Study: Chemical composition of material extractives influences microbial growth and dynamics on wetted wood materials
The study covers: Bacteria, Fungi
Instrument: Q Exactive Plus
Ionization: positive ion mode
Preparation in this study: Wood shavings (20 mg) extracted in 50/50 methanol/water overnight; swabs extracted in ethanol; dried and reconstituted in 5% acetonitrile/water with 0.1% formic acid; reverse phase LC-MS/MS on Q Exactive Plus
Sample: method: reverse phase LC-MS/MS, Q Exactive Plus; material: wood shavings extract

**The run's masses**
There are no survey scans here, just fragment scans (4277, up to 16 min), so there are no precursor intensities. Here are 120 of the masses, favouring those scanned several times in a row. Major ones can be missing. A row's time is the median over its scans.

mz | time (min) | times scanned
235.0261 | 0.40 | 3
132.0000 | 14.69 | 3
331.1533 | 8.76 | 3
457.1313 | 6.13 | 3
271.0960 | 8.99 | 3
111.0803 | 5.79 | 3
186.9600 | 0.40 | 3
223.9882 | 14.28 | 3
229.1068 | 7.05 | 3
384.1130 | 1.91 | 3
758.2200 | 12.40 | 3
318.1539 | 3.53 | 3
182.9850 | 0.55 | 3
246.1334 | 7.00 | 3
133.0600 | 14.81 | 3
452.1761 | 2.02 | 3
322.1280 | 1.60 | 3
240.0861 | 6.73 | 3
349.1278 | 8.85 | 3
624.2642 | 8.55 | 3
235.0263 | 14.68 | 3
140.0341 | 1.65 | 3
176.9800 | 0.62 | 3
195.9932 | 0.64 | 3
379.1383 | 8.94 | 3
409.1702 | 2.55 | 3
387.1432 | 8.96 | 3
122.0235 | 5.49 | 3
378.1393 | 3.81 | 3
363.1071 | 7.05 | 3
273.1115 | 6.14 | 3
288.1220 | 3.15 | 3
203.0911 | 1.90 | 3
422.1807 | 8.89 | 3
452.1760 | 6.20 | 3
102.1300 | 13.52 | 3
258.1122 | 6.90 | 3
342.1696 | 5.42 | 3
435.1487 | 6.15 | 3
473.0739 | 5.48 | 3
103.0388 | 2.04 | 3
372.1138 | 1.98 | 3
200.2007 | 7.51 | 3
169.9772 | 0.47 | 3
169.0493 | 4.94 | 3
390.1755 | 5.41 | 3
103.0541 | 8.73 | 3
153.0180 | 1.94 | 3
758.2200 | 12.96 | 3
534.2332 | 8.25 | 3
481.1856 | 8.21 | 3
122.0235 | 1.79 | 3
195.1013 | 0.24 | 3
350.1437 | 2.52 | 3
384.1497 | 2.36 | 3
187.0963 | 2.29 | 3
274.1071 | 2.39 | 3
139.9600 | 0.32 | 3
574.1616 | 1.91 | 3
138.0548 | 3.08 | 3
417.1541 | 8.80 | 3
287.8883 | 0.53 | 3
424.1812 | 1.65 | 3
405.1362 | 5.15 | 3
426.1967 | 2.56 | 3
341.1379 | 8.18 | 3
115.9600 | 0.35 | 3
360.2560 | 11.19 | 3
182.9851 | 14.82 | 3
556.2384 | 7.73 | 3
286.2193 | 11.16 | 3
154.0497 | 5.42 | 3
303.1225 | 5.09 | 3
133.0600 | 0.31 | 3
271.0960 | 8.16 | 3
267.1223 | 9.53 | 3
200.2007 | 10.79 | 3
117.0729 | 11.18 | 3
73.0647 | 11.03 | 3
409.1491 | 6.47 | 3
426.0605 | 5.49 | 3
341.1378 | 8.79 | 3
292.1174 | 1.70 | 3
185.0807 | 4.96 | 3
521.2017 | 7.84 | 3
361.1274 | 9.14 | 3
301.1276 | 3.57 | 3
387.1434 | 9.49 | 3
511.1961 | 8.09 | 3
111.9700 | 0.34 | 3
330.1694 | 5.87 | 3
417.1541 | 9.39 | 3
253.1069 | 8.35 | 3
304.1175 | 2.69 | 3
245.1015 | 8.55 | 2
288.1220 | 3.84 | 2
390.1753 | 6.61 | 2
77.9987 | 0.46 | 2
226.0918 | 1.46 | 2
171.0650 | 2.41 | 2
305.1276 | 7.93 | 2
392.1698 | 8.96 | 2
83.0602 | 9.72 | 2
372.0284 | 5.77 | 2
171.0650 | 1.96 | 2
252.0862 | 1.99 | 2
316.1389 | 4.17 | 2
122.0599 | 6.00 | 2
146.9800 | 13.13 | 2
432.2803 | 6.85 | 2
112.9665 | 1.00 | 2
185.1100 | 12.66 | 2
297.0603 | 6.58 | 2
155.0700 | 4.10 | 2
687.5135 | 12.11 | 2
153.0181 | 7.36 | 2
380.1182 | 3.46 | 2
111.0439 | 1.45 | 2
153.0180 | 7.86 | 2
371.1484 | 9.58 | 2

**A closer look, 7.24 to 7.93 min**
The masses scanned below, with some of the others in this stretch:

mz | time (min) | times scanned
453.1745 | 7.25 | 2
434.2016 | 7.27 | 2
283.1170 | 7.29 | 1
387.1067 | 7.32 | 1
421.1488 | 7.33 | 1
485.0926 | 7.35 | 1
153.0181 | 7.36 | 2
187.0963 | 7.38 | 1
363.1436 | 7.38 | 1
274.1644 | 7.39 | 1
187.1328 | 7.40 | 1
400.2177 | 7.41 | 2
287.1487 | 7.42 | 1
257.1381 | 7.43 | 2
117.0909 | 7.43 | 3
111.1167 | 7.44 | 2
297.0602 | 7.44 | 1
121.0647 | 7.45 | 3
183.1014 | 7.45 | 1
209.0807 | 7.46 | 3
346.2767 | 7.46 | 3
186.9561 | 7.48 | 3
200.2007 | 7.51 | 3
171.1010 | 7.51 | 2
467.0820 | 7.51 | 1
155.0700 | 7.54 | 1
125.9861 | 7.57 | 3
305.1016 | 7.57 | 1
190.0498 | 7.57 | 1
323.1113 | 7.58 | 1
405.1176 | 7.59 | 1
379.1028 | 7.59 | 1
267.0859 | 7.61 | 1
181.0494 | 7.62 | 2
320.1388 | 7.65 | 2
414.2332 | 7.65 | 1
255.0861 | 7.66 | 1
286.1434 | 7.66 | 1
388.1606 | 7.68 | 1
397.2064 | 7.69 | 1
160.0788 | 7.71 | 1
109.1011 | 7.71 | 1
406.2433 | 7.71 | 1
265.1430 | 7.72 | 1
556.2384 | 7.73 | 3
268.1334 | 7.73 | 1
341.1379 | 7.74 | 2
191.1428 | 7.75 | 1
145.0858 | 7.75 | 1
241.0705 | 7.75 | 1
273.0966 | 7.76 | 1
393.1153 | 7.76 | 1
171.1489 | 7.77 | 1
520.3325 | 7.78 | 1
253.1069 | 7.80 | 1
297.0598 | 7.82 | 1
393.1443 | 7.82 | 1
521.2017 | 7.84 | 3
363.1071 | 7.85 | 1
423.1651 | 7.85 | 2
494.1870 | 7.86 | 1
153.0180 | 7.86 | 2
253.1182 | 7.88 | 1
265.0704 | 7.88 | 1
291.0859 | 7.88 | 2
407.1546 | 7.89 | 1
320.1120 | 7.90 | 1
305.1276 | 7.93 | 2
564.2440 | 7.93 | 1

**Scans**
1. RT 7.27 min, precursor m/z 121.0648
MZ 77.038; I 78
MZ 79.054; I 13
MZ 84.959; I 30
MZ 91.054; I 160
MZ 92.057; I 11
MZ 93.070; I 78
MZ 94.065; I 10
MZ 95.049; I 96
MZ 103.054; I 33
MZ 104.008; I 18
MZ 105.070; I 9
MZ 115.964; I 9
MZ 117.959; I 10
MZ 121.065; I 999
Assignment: Ion formula C8H9O+; adduct and structure open. Estimated probability 1.00. Likely class: Benzene and substituted derivatives.
Peaks:
  77.038: C6H5+
  79.054: C6H7+
  91.054: C7H7+
  93.070: C7H9+
  95.049: C6H7O+
  103.054: C8H7+
  121.065: precursor

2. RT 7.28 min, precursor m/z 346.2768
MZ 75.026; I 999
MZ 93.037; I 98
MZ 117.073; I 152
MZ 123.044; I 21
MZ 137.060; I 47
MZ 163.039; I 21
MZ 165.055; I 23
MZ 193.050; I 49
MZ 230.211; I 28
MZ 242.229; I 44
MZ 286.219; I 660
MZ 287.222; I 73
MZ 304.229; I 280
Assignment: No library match. Formula candidates: C19H40NO2S+, score 0.21. Mass differences fit C3H6 to 304.229.

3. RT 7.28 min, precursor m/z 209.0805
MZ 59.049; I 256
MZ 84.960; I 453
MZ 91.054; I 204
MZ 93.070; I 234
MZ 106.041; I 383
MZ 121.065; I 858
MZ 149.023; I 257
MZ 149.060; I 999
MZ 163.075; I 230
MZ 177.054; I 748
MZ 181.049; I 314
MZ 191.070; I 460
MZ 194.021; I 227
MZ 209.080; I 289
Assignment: Ion formula C11H13O4+; adduct and structure open. Estimated probability 1.00.
Peaks:
  59.049: C3H7O+
  91.054: C7H7+
  93.070: C7H9+
  106.041: C7H6O+•
  121.065: C8H9O+
  149.023: C8H5O3+
  149.060: C9H9O2+
  163.075: C10H11O2+
  177.054: C10H9O3+
  181.049: C9H9O4+
  191.070: C11H11O3+
  209.080: precursor

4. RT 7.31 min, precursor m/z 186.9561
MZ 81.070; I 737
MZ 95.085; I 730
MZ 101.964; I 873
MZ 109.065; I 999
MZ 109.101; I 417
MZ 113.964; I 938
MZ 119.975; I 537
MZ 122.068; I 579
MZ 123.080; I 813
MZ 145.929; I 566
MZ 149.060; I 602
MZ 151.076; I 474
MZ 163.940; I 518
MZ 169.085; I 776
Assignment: Likely iron adduct ion: FeC4H5NO4+. This scan alone may not settle the call. Estimated probability 0.89.

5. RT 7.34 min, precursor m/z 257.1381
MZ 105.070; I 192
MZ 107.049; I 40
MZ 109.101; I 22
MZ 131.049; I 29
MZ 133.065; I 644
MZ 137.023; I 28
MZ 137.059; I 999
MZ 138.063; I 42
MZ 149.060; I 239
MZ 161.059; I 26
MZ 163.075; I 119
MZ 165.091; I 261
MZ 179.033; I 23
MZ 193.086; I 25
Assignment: Tentatively 2-[4-(3-Hydroxypropyl)-2-methoxyphenoxy]-1,3-propanediol, COc1cc(CCCO)ccc1OC(CO)CO (C13H20O5, [M+H]+). Estimated probability 0.63.
Peaks:
  105.070: C8H9+
  107.049: C7H7O+
  133.065: C9H9O+
  137.059: C8H9O2+
  163.075: C10H11O2+
  165.091: C10H13O2+
Possible structures for C13H20O5 [M+H]+ (probability):
  2-[4-(3-Hydroxypropyl)-2-methoxyphenoxy]-1,3-propanediol, COc1cc(CCCO)ccc1OC(CO)CO, p=63%
  something else, p=37%

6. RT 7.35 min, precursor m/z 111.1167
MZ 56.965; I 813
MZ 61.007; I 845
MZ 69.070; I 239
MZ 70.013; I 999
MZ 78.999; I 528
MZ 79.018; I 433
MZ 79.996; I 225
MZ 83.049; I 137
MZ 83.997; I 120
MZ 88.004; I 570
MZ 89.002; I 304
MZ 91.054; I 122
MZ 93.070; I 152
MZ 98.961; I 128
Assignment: Best ion formula, uncertain: C8H15+. Possibly formed in the source. Much of the strong signal is not assigned to this ion.

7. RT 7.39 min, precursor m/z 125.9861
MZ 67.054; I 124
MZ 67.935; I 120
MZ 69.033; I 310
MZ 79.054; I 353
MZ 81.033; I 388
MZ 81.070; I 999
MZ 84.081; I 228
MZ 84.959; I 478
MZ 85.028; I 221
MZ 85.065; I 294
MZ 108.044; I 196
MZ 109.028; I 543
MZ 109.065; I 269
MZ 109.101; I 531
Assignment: Likely calcium adduct ion: CaC3H4NO2+. This scan alone may not settle the call. Estimated probability 0.77.

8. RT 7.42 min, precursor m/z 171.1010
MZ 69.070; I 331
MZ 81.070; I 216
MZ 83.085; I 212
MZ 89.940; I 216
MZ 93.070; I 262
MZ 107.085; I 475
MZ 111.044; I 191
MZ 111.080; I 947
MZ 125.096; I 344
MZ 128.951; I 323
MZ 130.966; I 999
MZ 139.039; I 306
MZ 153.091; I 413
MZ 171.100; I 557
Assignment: C9H15O3+; most likely C9H14O3 as [M+H]+. No structure assigned. Estimated probability 0.74.
Peaks:
  69.070: C5H9+
  81.070: C6H9+
  83.085: C6H11+
  93.070: C7H9+
  107.085: C8H11+
  111.044: C6H7O2+
  111.080: C7H11O+
  125.096: C8H13O+
  153.091: C9H13O2+
  171.100: precursor

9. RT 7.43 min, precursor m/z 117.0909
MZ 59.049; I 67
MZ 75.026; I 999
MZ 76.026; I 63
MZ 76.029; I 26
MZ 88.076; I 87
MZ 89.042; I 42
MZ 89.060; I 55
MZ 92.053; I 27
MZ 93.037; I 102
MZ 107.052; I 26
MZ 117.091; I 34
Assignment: Ion formula C6H13O2+; adduct and structure open. This scan alone may not settle the call. Much of the strong signal is not assigned to this ion.

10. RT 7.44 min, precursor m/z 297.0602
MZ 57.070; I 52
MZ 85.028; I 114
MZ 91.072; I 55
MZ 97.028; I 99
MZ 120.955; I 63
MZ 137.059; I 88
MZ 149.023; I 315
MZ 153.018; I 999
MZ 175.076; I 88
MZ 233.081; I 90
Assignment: Best ion formula, uncertain: C13H13O8+. Estimated probability 0.85.
Peaks:
  85.028: C4H5O2+
  97.028: C5H5O2+
  137.059: C8H9O2+
  149.023: C8H5O3+
  153.018: C7H5O4+
  175.076: C11H11O2+

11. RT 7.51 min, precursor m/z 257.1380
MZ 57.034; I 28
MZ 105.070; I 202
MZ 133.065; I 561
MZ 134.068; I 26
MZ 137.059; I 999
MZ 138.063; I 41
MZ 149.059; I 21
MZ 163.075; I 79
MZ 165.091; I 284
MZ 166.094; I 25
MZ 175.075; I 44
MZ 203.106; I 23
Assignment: Tentatively 2-[4-(3-Hydroxypropyl)-2-methoxyphenoxy]-1,3-propanediol, COc1cc(CCCO)ccc1OC(CO)CO (C13H20O5, [M+H]+). Estimated probability 0.65.
Peaks:
  105.070: C8H9+
  133.065: C9H9O+
  137.059: C8H9O2+
  163.075: C10H11O2+
  165.091: C10H13O2+
  175.075: C11H11O2+
Possible structures for C13H20O5 [M+H]+ (probability):
  2-[4-(3-Hydroxypropyl)-2-methoxyphenoxy]-1,3-propanediol, COc1cc(CCCO)ccc1OC(CO)CO, p=65%
  something else, p=35%

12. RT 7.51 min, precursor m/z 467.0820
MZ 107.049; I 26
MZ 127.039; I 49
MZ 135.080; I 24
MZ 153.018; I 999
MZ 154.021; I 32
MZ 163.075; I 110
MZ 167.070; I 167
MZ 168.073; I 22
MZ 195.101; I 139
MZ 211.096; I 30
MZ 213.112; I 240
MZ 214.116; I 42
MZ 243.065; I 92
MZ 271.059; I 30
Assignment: Ion formula C20H19O13+; adduct and structure open. Estimated probability 0.92. Likely class: Benzene and substituted derivatives.
Peaks:
  127.039: C6H7O3+
  153.018: C7H5O4+
  163.075: C10H11O2+
  167.070: C9H11O3+
  243.065: C14H11O4+

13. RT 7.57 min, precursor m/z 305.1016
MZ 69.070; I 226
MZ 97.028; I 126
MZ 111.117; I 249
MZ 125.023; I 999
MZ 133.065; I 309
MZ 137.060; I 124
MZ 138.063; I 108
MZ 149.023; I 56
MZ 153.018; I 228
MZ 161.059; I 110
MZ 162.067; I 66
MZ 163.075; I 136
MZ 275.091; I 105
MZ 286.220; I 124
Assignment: C16H17O6+; most likely C16H16O6 as [M+H]+. No structure assigned. Estimated probability 0.85.
Peaks:
  69.070: C5H9+
  97.028: C5H5O2+
  125.023: C6H5O3+
  133.065: C9H9O+
  137.060: C8H9O2+
  149.023: C8H5O3+
  153.018: C7H5O4+
  161.059: C10H9O2+
  163.075: C10H11O2+
  275.091: C15H15O5+

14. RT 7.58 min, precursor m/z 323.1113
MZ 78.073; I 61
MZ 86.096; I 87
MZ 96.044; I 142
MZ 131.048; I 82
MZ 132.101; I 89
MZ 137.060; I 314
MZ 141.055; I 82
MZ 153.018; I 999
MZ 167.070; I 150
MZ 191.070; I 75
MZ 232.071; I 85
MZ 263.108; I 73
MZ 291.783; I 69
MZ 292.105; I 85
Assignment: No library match. No confident formula. Fragments with one fitting formula: 167.070 C9H11O3+, 137.060 C8H9O2+, 96.044 C5H6NO+, 86.096 C5H12N+.

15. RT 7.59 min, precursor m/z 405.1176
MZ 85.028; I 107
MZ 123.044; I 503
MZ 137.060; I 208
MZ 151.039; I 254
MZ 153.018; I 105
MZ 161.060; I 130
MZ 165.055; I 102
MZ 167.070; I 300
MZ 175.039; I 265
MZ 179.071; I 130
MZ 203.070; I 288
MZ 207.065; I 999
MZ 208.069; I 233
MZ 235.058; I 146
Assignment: Best ion formula, uncertain: C20H21O9+. Estimated probability 0.83.
Peaks:
  85.028: C4H5O2+
  123.044: C7H7O2+
  137.060: C8H9O2+
  151.039: C8H7O3+
  153.018: C7H5O4+
  161.060: C10H9O2+
  165.055: C9H9O3+
  167.070: C9H11O3+
  175.039: C10H7O3+
  179.071: C10H11O3+
  203.070: C12H11O3+
  207.065: C11H11O4+

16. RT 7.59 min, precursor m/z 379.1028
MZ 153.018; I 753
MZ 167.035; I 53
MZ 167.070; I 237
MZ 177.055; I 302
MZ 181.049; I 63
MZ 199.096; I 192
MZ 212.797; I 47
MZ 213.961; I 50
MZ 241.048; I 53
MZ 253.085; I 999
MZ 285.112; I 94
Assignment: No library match. Formula candidates: C18H19O9+, score 0.82. If right, neutral C18H18O9, [M+H]+. Under C18H19O9+: assigned ions: 253.085 C16H13O3+, 199.096 C10H15O4+, 181.049 C9H9O4+, 177.055 C10H9O3+, 167.070 C9H11O3+, 153.018 C7H5O4+.

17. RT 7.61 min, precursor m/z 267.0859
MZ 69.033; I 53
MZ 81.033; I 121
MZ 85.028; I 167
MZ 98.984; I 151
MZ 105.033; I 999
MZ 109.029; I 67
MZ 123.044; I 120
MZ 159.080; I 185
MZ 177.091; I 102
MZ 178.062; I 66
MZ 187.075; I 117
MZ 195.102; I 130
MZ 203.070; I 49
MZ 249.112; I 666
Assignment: Ion formula C13H15O6+; adduct and structure open. Estimated probability 0.96.
Peaks:
  69.033: C4H5O+
  81.033: C5H5O+
  85.028: C4H5O2+
  105.033: C7H5O+
  109.029: C6H5O2+
  123.044: C7H7O2+
  159.080: C11H11O+
  177.091: C11H13O2+
  187.075: C12H11O2+
  195.102: C11H15O3+
  203.070: C12H11O3+

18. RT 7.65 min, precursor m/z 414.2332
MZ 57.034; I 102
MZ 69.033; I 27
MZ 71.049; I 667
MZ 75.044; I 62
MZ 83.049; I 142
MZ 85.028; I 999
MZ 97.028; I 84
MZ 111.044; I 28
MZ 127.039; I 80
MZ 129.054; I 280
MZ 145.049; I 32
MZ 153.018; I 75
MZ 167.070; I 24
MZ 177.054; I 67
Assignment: C17H36NO10+; most likely C17H32O10 as [M+NH4]+. No structure assigned. Estimated probability 0.97.
Peaks:
  57.034: C3H5O+
  71.049: C4H7O+
  75.044: C3H7O2+
  83.049: C5H7O+
  85.028: C4H5O2+
  97.028: C5H5O2+
  127.039: C6H7O3+
  129.054: C6H9O3+
  153.018: C7H5O4+
  177.054: C10H9O3+

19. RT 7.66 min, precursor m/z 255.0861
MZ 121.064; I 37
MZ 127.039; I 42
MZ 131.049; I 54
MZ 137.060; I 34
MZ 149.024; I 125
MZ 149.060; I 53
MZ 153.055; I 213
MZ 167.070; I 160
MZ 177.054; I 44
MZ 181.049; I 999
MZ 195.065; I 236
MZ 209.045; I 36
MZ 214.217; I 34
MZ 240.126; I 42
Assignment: C12H15O6+; most likely C12H14O6 as [M+H]+. No structure assigned. Estimated probability 0.91.
Peaks:
  127.039: C6H7O3+
  131.049: C9H7O+
  149.024: C8H5O3+
  149.060: C9H9O2+
  153.055: C8H9O3+
  167.070: C9H11O3+
  177.054: C10H9O3+
  181.049: C9H9O4+
  195.065: C10H11O4+

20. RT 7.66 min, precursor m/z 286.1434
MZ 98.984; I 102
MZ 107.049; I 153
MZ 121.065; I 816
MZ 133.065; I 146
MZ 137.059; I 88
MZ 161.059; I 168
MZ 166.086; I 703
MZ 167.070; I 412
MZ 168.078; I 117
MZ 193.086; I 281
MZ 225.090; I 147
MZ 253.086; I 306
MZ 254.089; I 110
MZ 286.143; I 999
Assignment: C17H20NO3+; most likely C17H19NO3 as [M+H]+. No structure assigned. Estimated probability 0.73.
Peaks:
  107.049: C7H7O+
  121.065: C8H9O+
  133.065: C9H9O+
  137.059: C8H9O2+
  161.059: C10H9O2+
  166.086: C9H12NO2+
  167.070: C9H11O3+
  168.078: C9H12O3+•
  193.086: C11H13O3+
  286.143: precursor

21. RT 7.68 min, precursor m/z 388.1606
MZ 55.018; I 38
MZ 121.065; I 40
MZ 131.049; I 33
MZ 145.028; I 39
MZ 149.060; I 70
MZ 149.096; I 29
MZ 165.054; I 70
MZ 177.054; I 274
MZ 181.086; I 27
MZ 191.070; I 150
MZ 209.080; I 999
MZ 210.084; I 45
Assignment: Likely sinapaldehyde glucoside, COc1cc(C=CC=O)cc(OC)c1OC1OC(CO)C(O)C(O)C1O or a close isomer (C17H22O9, [M+NH4]+). Estimated probability 0.85. Likely class: Organooxygen compounds.
Peaks:
  121.065: C8H9O+
  149.060: C9H9O2+
  165.054: C9H9O3+
  177.054: C10H9O3+
  191.070: C11H11O3+
  209.080: C11H13O4+
Possible structures for C17H22O9 [M+NH4]+ (probability):
  sinapaldehyde glucoside, COc1cc(C=CC=O)cc(OC)c1OC1OC(CO)C(O)C(O)C1O, p=44%
  something else, p=56%

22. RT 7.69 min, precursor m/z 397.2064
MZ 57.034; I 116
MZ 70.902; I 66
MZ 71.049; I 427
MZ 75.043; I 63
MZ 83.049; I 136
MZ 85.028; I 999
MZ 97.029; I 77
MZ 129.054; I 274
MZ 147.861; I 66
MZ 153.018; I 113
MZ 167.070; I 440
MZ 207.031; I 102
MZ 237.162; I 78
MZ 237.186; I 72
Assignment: Appears at about the same time as scan 18, and together they fit one molecule, C17H32O10, as [M+NH4]+ there and [M+H]+ here. That would make the ion C17H33O10+.
Peaks:
  57.034: C3H5O+
  71.049: C4H7O+
  75.043: C3H7O2+
  83.049: C5H7O+
  85.028: C4H5O2+
  97.029: C5H5O2+
  129.054: C6H9O3+
  153.018: C7H5O4+
  167.070: C9H11O3+
Possible structures for C17H32O10 [M+H]+ (probability):
  CCC(C)COC1OC(COC2OC(C)C(O)C(O)C2O)C(O)C(O)C1O, p=10%
  CCCC(C)OC1OC(COC2OC(C)C(O)C(O)C2O)C(O)C(O)C1O, p=5%
  something else, p=85%

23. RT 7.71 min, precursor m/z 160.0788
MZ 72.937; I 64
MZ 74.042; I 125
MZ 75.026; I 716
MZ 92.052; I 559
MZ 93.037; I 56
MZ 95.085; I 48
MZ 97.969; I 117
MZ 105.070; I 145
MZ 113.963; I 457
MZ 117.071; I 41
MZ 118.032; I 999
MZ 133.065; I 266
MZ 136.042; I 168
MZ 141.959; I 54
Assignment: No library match. Formula candidates: C7H14NOS+, score 0.50. Mass differences fit C3H6 to 118.032.

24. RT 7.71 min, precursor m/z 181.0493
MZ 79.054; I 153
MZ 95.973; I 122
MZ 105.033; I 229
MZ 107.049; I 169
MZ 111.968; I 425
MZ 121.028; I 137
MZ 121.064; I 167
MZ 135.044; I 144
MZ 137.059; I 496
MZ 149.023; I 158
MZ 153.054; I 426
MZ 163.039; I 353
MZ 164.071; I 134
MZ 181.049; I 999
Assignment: C9H9O4+; most likely C9H8O4 as [M+H]+. No structure assigned. Estimated probability 0.77.
Peaks:
  79.054: C6H7+
  105.033: C7H5O+
  107.049: C7H7O+
  121.028: C7H5O2+
  135.044: C8H7O2+
  137.059: C8H9O2+
  149.023: C8H5O3+
  153.054: C8H9O3+
  163.039: C9H7O3+
  181.049: precursor

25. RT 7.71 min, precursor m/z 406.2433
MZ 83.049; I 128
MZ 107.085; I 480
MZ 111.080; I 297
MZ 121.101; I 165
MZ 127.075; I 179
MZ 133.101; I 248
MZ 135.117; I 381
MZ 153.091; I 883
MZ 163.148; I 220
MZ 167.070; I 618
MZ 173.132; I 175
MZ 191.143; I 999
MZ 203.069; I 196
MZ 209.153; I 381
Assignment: C19H36NO8+; most likely C19H32O8 as [M+NH4]+. No structure assigned. Estimated probability 0.95.
Peaks:
  83.049: C5H7O+
  107.085: C8H11+
  111.080: C7H11O+
  121.101: C9H13+
  127.075: C7H11O2+
  133.101: C10H13+
  135.117: C10H15+
  153.091: C9H13O2+
  163.148: C12H19+
  167.070: C9H11O3+
  173.132: C13H17+
  191.143: C13H19O+
  203.069: C12H11O3+
  209.153: C13H21O2+

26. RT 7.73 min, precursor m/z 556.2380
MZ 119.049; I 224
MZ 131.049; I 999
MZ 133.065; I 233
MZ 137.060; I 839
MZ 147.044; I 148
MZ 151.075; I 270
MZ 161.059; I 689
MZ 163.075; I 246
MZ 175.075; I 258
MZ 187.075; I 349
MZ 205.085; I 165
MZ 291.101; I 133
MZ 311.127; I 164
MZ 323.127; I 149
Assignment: Tentatively COc1cc(C(OC2OC(CO)C(O)C(O)C2O)C(CO)Oc2ccc(C=CCO)cc2OC)ccc1O or a related isomer (C26H34O12, [M+NH4]+). Estimated probability 0.53.
Peaks:
  119.049: C8H7O+
  131.049: C9H7O+
  133.065: C9H9O+
  137.060: C8H9O2+
  147.044: C9H7O2+
  151.075: C9H11O2+
  161.059: C10H9O2+
  163.075: C10H11O2+
  175.075: C11H11O2+
  187.075: C12H11O2+
  205.085: C12H13O3+
  291.101: C19H15O3+

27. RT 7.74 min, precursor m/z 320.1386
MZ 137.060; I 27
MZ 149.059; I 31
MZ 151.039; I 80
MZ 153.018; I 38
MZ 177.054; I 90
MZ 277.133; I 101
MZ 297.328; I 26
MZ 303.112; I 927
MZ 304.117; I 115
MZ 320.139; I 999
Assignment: C19H18N3O2+; most likely C19H17N3O2 as [M+H]+. No structure assigned. Estimated probability 0.80.
Peaks:
  277.133: C18H17N2O+
  303.112: C19H15N2O2+
  320.139: precursor

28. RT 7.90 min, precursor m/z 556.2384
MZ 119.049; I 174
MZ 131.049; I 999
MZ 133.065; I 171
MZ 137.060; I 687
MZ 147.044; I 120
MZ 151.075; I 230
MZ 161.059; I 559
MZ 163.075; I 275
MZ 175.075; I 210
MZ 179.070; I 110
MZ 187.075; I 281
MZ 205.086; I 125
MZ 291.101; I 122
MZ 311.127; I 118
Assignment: Tentatively COc1cc(C(OC2OC(CO)C(O)C(O)C2O)C(CO)Oc2ccc(C=CCO)cc2OC)ccc1O or a related isomer (C26H34O12, [M+NH4]+). Estimated probability 0.53.
Peaks:
  119.049: C8H7O+
  131.049: C9H7O+
  133.065: C9H9O+
  137.060: C8H9O2+
  147.044: C9H7O2+
  151.075: C9H11O2+
  161.059: C10H9O2+
  163.075: C10H11O2+
  175.075: C11H11O2+
  179.070: C10H11O3+
  187.075: C12H11O2+
  205.086: C12H13O3+
  291.101: C19H15O3+

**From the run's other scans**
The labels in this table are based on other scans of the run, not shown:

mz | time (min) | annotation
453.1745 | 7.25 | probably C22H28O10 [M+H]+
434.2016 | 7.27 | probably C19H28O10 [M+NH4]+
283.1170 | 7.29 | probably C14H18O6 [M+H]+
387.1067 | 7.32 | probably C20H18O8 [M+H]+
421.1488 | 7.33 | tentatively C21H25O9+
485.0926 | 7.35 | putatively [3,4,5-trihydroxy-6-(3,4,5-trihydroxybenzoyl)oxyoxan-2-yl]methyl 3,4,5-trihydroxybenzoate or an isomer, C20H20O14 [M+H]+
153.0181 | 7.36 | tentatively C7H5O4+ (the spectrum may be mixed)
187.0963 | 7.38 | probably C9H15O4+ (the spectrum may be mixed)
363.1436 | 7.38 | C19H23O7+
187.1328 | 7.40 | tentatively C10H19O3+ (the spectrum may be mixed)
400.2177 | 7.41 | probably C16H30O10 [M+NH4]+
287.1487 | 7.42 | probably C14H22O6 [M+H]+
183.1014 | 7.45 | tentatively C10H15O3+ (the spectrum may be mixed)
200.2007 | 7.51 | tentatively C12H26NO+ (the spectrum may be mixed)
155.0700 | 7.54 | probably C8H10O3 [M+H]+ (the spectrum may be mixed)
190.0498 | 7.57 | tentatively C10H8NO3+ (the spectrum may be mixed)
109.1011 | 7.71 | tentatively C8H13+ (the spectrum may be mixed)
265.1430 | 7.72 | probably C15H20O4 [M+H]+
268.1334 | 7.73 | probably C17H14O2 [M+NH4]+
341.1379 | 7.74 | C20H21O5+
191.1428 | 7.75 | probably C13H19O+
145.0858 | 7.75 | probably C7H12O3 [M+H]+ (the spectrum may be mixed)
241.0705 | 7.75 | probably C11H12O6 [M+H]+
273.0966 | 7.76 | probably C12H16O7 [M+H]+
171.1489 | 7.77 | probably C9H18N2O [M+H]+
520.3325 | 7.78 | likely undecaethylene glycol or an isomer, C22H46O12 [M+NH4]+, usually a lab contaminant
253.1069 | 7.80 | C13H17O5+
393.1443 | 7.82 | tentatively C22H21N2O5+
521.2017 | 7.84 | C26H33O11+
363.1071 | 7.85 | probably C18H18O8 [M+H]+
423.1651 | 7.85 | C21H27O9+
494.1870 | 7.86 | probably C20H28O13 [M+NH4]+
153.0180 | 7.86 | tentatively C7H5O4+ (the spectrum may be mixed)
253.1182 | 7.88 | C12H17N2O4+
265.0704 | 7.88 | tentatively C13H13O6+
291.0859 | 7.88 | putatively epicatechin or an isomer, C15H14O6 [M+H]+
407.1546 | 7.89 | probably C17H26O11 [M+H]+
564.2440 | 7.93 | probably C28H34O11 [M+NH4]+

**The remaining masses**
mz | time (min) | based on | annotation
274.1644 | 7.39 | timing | probably [M+NH4]+ of the molecule that gives 257.1381 (C13H20O5)
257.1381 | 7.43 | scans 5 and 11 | tentatively 2-[4-(3-Hydroxypropyl)-2-methoxyphenoxy]-1,3-propanediol, C13H20O5 [M+H]+
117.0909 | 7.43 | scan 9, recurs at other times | probably C6H13O2+ (the spectrum may be mixed) (perhaps background, or a peak's tail)
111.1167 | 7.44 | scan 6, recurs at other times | tentatively C8H15+ (the spectrum may be mixed) (perhaps background, or a peak's tail)
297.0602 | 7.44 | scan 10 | tentatively C13H13O8+
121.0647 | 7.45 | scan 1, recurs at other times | C8H9O+ (perhaps background, or a peak's tail)
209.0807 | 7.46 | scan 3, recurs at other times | C11H13O4+ (perhaps background, or a peak's tail)
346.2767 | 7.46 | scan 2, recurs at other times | unknown (perhaps background, or a peak's tail)
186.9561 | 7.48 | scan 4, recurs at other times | probably an iron adduct ion (perhaps background, or a peak's tail)
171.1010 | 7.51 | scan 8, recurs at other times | probably C9H14O3 [M+H]+ (perhaps background, or a peak's tail)
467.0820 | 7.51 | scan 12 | C20H19O13+
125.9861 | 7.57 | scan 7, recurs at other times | probably a calcium adduct ion (perhaps background, or a peak's tail)
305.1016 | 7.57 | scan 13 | probably C16H16O6 [M+H]+
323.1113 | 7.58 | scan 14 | unknown
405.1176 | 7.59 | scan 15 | tentatively C20H21O9+
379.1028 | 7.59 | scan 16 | unknown
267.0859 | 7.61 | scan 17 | C13H15O6+
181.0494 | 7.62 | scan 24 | probably C9H8O4 [M+H]+
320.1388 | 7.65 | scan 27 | probably C19H17N3O2 [M+H]+
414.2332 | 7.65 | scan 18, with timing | probably [M+NH4]+ of the molecule that gives 397.2064 (C17H32O10)
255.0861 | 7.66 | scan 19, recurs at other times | probably C12H14O6 [M+H]+ (perhaps background, or a peak's tail)
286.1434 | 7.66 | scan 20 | probably C17H19NO3 [M+H]+
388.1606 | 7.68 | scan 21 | likely sinapaldehyde glucoside or an isomer, C17H22O9 [M+NH4]+
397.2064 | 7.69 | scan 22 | probably C17H32O10 [M+H]+
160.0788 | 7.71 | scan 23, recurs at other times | unknown (perhaps background, or a peak's tail)
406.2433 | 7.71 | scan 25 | probably C19H32O8 [M+NH4]+
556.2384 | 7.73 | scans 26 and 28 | tentatively COc1cc(C(OC2OC(CO)C(O)C(O)C2O)C(CO)Oc2ccc(C=CCO)cc2OC)ccc1O or an isomer, C26H34O12 [M+NH4]+
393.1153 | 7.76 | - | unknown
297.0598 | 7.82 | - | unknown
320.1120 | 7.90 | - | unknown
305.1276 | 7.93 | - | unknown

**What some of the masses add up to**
- At 7.43 min, 2 masses probably come from one molecule, tentatively 2-[4-(3-Hydroxypropyl)-2-methoxyphenoxy]-1,3-propanediol (C13H20O5): 257.1381 [M+H]+ and 274.1644 [M+NH4]+.
- At 7.69 min, 2 masses probably come from one molecule, C17H32O10: 397.2064 [M+H]+ and 414.2332 [M+NH4]+.